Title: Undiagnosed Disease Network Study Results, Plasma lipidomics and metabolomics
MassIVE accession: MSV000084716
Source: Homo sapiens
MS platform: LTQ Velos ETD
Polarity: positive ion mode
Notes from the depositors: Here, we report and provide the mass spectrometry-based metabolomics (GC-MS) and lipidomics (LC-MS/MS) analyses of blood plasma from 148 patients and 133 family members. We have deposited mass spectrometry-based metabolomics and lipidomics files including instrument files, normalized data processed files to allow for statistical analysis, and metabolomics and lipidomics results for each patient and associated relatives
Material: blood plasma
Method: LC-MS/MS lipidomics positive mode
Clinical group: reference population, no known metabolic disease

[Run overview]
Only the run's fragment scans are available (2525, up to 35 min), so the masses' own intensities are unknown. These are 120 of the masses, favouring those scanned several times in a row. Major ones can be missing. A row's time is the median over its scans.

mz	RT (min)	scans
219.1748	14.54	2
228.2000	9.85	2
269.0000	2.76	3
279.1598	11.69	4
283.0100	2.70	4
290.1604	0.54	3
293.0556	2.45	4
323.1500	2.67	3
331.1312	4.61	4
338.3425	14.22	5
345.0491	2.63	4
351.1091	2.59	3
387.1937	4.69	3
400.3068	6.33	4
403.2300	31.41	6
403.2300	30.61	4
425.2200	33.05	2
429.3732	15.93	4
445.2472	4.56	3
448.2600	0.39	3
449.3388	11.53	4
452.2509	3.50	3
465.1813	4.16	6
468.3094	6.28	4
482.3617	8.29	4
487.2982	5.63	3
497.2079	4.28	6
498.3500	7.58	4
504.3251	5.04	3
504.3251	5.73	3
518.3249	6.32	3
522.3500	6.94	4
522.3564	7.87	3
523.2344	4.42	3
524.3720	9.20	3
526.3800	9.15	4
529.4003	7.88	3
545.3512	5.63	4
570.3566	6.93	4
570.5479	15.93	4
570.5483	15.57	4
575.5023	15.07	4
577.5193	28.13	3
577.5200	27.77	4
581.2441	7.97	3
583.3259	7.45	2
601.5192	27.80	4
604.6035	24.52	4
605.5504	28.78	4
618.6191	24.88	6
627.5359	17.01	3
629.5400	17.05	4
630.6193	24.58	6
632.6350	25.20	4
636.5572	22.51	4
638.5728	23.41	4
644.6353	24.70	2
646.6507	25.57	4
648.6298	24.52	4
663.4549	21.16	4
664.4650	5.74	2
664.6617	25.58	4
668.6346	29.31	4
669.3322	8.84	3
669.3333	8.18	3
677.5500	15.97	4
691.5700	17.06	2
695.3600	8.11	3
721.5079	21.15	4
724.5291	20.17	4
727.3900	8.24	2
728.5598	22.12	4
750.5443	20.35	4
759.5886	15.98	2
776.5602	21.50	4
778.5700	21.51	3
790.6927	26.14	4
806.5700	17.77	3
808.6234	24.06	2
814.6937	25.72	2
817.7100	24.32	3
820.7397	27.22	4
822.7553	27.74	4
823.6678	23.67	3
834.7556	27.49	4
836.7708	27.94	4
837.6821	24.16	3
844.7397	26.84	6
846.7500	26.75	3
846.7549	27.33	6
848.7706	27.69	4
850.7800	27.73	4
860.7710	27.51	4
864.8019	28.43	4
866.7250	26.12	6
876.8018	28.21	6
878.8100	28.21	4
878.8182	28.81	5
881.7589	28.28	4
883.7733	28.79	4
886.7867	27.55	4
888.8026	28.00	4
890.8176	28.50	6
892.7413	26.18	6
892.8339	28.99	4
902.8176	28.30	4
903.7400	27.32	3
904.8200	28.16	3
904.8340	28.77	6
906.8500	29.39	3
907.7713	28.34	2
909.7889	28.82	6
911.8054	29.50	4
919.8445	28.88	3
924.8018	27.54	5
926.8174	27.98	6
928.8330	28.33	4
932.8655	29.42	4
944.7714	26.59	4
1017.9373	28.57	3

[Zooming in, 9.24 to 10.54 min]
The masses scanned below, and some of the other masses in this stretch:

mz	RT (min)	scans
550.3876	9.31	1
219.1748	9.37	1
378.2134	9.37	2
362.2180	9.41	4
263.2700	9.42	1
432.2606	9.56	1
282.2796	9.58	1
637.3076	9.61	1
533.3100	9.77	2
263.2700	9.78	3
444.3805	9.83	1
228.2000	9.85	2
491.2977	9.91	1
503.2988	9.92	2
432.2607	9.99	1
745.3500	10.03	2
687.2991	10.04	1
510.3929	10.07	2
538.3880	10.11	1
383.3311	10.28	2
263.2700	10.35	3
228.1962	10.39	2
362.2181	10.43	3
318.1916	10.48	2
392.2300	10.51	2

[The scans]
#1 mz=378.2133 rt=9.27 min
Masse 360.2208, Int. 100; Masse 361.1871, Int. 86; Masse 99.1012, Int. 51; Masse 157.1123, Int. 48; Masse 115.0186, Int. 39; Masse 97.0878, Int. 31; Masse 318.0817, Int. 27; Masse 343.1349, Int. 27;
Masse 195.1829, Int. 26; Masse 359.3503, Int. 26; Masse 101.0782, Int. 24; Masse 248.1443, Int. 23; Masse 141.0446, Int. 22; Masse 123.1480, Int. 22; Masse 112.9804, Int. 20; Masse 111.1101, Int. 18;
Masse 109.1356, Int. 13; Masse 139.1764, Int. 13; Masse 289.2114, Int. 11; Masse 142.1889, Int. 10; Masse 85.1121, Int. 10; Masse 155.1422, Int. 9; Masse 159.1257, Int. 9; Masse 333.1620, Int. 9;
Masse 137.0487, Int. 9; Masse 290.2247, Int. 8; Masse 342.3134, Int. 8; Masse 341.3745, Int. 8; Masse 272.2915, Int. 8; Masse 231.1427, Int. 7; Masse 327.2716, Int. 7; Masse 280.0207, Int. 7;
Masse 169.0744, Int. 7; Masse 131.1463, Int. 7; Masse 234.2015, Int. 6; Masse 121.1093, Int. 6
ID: Mass differences fit NH3 to 361.1871. Small ions: 141.0446 C9H5N2+. No confident formula. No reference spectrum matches.

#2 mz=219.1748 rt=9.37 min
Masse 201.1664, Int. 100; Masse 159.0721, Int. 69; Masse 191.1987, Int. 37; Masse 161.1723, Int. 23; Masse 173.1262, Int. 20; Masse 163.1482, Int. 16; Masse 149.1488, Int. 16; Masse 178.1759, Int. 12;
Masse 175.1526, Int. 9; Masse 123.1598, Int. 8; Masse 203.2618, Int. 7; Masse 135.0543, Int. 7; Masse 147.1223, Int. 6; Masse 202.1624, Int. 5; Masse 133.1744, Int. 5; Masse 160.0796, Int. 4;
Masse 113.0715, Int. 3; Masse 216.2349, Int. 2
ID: The ion is C15H23O+. A better scan would help confirm this. Much of the strong signal is not assigned to this ion.

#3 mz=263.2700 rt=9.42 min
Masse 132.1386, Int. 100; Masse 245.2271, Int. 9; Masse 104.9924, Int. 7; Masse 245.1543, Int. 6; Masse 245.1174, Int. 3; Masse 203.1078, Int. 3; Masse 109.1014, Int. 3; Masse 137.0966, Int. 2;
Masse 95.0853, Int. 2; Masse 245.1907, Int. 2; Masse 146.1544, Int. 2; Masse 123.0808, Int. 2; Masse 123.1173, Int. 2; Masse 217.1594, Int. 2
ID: Best ion formula, uncertain: C14H35N2O2+. Estimated probability 0.74.
Peak formulas, by exact mass: 132.1386 C7H18NO+

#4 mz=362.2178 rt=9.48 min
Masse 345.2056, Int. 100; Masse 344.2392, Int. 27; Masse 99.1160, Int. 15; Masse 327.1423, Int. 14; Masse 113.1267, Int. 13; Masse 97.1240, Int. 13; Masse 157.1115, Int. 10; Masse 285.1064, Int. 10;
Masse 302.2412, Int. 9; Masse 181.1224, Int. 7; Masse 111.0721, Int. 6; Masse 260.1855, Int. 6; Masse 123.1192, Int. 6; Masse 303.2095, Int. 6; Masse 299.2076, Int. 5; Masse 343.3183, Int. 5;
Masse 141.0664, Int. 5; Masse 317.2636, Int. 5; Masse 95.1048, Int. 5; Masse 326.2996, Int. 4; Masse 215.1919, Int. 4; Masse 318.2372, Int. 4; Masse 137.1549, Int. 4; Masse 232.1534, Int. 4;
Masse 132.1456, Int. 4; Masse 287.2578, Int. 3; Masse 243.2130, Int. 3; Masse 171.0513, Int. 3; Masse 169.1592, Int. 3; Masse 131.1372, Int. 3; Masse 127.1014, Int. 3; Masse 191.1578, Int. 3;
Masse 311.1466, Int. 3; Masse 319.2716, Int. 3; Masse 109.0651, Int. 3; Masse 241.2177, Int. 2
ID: The ion is C17H32NO7+. A better scan would help confirm this.

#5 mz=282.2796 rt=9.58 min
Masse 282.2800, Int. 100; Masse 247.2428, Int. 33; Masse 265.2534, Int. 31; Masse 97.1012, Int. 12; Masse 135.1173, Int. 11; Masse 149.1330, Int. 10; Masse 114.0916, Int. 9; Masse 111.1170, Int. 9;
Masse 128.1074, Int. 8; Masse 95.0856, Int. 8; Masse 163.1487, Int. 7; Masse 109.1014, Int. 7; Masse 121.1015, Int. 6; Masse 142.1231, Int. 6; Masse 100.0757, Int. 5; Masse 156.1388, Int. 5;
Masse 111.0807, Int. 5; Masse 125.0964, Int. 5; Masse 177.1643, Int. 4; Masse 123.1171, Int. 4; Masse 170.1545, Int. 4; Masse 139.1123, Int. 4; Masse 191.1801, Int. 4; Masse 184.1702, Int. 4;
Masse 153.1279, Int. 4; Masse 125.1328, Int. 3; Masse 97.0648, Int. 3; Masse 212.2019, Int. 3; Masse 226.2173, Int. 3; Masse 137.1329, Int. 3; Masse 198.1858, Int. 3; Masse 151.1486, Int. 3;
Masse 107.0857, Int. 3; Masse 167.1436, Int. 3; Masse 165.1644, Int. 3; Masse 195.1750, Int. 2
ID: Tentatively the lipid FA 18:1 amide (C18H35NO, [M+H]+). Estimated probability 0.50.
Peak formulas, by exact mass: 282.2800 C18H36NO+ (precursor) | 265.2534 C18H33O+ (NH3 lost) | 247.2428 C18H31+ (H2O + NH3 lost) | 226.2173 C14H28NO+ (C4H8 lost) | 212.2019 C13H26NO+ (C5H10 lost) | 198.1858 C12H24NO+ (C6H12 lost) | 195.1750 C13H23O+ (C5H13N lost) | 184.1702 C11H22NO+ (C7H14 lost) | 170.1545 C10H20NO+ | 167.1436 C11H19O+ | 165.1644 C12H21+ | 156.1388 C9H18NO+ | 153.1279 C10H17O+ | 151.1486 C11H19+ | 149.1330 C11H17+ | 142.1231 C8H16NO+ | 139.1123 C9H15O+ | 137.1329 C10H17+ | 135.1173 C10H15+ | 128.1074 C7H14NO+ | 125.1328 C9H17+ | 125.0964 C8H13O+ | 123.1171 C9H15+ | 121.1015 C9H13+ | 114.0916 C6H12NO+ | 111.1170 C8H15+ | 111.0807 C7H11O+ | 109.1014 C8H13+ | 107.0857 C8H11+ | 100.0757 C5H10NO+ | 97.1012 C7H13+ | 97.0648 C6H9O+ | 95.0856 C7H11+

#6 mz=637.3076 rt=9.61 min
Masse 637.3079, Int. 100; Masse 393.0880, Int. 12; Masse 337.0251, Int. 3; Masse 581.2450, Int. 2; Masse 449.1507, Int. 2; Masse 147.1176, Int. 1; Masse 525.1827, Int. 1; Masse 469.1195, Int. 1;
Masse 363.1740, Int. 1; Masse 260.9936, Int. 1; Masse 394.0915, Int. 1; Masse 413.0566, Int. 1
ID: Best ion formula, uncertain: C33H51O8P2+. A better scan would help confirm this. Estimated probability 0.54.
Peak formulas, by exact mass: 637.3079 C33H51O8P2+ (precursor) | 581.2450 C29H43O8P2+ (C4H8 lost) | 525.1827 C25H35O8P2+ | 469.1195 C21H27O8P2+ | 449.1507 C19H31O8P2+ | 413.0566 C17H19O8P2+ | 393.0880 C15H23O8P2+ | 363.1740 C20H28O4P+ | 337.0251 C11H15O8P2+ | 260.9936 C5H11O8P2+ | 147.1176 C11H15+
Chance of each structure for C33H50O8P2 [M+H]+: CC(C)(C)c1ccc(OP2(=O)OCC3(CO2)COP(=O)(Oc2ccc(C(C)(C)C)cc2C(C)(C)C)OC3)c(C(C)(C)C)c1 0.28 | something else 0.72

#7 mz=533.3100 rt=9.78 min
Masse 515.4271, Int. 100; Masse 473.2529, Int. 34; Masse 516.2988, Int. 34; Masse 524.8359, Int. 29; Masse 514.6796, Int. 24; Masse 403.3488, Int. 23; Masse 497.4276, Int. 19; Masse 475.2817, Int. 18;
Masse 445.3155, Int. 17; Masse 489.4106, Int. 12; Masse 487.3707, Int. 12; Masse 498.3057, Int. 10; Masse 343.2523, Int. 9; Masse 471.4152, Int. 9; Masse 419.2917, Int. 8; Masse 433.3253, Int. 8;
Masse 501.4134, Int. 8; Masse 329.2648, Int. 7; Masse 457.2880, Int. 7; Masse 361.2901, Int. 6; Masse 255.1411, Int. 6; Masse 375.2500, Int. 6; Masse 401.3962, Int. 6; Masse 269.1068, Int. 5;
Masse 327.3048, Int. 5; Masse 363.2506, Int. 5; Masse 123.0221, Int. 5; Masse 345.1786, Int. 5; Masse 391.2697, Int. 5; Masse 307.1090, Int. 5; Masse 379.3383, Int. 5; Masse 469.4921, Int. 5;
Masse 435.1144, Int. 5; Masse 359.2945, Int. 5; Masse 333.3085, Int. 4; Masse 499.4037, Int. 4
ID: Best ion formula, uncertain: C28H46NaO8+. A better scan would help confirm this.

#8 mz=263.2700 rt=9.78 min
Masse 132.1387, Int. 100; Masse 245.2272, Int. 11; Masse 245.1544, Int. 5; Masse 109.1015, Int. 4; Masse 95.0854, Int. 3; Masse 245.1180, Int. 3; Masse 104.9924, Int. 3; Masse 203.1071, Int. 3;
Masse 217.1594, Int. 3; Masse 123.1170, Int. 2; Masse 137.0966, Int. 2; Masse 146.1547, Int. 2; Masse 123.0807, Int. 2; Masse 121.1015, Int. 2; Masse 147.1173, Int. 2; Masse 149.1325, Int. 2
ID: Best ion formula, uncertain: C14H35N2O2+. Estimated probability 0.74.
Peak formulas, by exact mass: 132.1387 C7H18NO+ | 109.1015 C8H13+

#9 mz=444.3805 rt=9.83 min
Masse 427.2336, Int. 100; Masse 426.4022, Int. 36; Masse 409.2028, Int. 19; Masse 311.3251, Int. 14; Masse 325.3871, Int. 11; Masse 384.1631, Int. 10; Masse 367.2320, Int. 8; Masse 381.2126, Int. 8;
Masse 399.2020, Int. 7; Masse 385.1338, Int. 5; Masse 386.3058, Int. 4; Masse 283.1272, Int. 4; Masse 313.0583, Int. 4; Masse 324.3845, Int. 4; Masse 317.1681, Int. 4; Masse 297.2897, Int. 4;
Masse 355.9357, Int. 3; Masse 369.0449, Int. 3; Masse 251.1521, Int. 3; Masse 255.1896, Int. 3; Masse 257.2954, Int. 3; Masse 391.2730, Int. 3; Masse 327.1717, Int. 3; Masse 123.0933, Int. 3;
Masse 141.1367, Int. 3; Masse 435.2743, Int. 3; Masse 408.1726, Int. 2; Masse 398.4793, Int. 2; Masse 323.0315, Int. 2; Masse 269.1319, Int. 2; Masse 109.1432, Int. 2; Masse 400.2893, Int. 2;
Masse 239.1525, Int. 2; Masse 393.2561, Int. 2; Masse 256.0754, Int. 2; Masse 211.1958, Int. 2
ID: Likely siloxane background ion. A better scan would help confirm this. Estimated probability 0.93.

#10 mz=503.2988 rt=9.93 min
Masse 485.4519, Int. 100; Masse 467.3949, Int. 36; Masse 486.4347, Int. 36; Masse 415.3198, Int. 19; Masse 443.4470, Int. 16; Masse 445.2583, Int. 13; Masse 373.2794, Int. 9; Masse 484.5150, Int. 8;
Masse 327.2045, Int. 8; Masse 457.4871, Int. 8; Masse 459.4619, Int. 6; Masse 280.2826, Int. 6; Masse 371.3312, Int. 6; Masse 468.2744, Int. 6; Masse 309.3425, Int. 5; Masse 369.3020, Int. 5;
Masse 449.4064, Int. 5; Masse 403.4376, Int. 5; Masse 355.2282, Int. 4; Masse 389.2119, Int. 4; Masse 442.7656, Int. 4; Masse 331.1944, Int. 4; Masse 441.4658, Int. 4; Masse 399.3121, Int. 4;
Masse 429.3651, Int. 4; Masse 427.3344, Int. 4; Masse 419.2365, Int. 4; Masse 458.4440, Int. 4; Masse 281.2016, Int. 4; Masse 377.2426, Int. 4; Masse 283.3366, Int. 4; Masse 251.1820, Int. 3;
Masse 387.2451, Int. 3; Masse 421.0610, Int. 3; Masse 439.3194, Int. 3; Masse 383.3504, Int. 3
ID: Best ion formula, uncertain: C29H43O7+. A better scan would help confirm this.

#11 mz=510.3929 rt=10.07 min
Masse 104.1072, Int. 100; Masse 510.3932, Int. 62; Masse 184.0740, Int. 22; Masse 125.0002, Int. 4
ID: Likely the lipid LPC O-18:0 (C26H56NO6P, [M+H]+). Estimated probability 0.75.
Peak formulas, by exact mass: 510.3932 C26H57NO6P+ (precursor) | 184.0740 C5H15NO4P+ | 104.1072 C5H14NO+

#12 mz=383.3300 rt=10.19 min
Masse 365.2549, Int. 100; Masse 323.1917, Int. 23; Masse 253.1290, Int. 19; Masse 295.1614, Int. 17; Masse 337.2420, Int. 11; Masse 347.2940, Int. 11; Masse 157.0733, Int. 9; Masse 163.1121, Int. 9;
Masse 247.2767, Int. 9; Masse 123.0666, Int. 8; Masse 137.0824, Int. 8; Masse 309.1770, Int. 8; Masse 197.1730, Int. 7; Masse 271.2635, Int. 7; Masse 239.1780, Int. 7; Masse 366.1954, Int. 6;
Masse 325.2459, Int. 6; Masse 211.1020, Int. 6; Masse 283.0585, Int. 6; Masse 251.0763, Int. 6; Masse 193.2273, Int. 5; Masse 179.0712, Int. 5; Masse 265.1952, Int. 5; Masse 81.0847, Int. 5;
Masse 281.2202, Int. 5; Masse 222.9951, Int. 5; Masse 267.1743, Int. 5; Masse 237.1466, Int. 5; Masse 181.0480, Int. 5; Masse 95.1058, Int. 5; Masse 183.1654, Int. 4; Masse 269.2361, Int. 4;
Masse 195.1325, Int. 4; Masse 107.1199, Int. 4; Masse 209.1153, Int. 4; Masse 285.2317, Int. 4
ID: Small ions: 163.1121 C11H15O+, 137.0824 C6H9N4+, 123.0666 C5H7N4+. No confident formula. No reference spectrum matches.

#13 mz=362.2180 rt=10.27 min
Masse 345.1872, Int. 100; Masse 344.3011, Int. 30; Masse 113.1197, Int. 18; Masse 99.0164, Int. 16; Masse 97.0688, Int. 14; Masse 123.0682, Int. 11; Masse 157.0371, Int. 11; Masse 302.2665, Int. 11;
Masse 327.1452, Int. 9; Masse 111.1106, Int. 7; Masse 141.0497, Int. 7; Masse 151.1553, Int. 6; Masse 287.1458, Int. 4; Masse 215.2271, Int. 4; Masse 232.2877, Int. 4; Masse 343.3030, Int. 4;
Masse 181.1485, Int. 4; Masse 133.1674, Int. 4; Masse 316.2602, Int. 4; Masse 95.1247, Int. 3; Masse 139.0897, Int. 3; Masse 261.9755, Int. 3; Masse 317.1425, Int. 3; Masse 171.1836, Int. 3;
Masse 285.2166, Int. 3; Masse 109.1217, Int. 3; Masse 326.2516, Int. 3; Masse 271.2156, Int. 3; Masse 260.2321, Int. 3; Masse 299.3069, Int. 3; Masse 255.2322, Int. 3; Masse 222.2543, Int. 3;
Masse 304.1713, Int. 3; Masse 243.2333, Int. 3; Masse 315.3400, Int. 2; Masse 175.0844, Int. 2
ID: The ion is C17H32NO7+. A better scan would help confirm this.

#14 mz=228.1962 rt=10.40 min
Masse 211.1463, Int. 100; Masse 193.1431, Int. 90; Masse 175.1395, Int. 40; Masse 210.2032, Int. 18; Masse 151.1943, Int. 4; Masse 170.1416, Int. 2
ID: Best ion formula, uncertain: C13H26NO2+. A better scan would help confirm this. Much of the strong signal is not assigned to this ion.

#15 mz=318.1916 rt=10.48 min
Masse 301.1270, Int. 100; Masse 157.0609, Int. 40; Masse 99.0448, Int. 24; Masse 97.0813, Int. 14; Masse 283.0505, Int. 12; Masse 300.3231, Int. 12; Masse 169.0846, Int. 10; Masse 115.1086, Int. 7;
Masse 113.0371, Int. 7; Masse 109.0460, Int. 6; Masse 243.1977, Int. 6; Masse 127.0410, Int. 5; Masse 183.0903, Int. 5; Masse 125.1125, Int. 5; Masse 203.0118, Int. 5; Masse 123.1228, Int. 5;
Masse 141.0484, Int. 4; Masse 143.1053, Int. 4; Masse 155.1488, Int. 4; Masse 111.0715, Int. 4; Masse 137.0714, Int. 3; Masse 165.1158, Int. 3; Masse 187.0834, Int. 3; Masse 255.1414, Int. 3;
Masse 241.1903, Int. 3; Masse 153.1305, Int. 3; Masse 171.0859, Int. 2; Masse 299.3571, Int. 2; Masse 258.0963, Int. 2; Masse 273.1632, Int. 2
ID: The ion is C15H28NO6+. A better scan would help confirm this. Much of the strong signal is not assigned to this ion.

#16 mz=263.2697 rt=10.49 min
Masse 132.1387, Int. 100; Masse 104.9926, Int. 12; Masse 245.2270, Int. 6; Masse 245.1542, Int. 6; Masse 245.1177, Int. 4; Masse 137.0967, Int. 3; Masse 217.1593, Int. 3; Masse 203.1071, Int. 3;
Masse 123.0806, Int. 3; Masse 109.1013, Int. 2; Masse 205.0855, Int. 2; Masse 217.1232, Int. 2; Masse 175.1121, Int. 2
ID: Best ion formula, uncertain: C14H35N2O2+. Estimated probability 0.74.
Peak formulas, by exact mass: 132.1387 C7H18NO+

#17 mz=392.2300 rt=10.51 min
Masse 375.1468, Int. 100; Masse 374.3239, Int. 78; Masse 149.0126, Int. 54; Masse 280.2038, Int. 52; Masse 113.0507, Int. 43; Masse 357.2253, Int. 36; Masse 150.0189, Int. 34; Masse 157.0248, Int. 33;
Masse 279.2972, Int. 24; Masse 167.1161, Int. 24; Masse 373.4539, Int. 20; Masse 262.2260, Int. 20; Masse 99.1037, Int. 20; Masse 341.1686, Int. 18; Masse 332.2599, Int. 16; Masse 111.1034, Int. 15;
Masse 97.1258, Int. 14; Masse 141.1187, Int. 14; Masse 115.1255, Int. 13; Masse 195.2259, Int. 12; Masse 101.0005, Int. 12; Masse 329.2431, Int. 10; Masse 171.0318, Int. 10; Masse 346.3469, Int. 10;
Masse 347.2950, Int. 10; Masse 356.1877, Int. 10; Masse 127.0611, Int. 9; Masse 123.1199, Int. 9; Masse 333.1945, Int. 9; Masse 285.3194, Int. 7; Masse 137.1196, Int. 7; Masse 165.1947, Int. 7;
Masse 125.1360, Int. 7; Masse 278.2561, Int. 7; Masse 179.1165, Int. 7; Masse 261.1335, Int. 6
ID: Best ion formula, uncertain: C18H34NO8+. A better scan would help confirm this. Much of the strong signal is not assigned to this ion.

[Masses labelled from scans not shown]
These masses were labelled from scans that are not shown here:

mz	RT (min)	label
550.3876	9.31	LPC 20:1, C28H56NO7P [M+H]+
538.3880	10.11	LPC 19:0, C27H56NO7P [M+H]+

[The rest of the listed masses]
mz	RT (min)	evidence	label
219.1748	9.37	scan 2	probably C15H23O+ (the spectrum may be mixed)
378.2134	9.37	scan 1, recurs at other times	unknown (perhaps background, or a peak's tail)
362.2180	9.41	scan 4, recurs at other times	probably C17H32NO7+ (perhaps background, or a peak's tail)
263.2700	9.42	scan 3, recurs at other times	tentatively C14H35N2O2+ (perhaps background, or a peak's tail)
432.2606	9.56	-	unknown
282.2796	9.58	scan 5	tentatively FA 18:1 amide, C18H35NO [M+H]+, usually a lab contaminant
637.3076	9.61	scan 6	tentatively C33H51O8P2+
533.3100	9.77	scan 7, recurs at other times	tentatively C28H46NaO8+ (perhaps background, or a peak's tail)
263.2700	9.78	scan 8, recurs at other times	tentatively C14H35N2O2+ (perhaps background, or a peak's tail)
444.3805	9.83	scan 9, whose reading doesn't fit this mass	unknown
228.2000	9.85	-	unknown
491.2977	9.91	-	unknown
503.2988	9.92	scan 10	tentatively C29H43O7+
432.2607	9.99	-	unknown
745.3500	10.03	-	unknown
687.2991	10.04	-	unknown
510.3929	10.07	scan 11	likely LPC O-18:0, C26H56NO6P [M+H]+
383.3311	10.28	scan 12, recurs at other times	unknown (perhaps background, or a peak's tail)
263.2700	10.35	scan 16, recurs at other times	tentatively C14H35N2O2+ (perhaps background, or a peak's tail)
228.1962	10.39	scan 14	tentatively C13H26NO2+ (the spectrum may be mixed)
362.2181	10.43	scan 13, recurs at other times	probably C17H32NO7+ (perhaps background, or a peak's tail)
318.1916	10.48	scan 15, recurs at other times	probably C15H28NO6+ (the spectrum may be mixed) (perhaps background, or a peak's tail)
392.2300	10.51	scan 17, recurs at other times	tentatively C18H34NO8+ (the spectrum may be mixed) (perhaps background, or a peak's tail)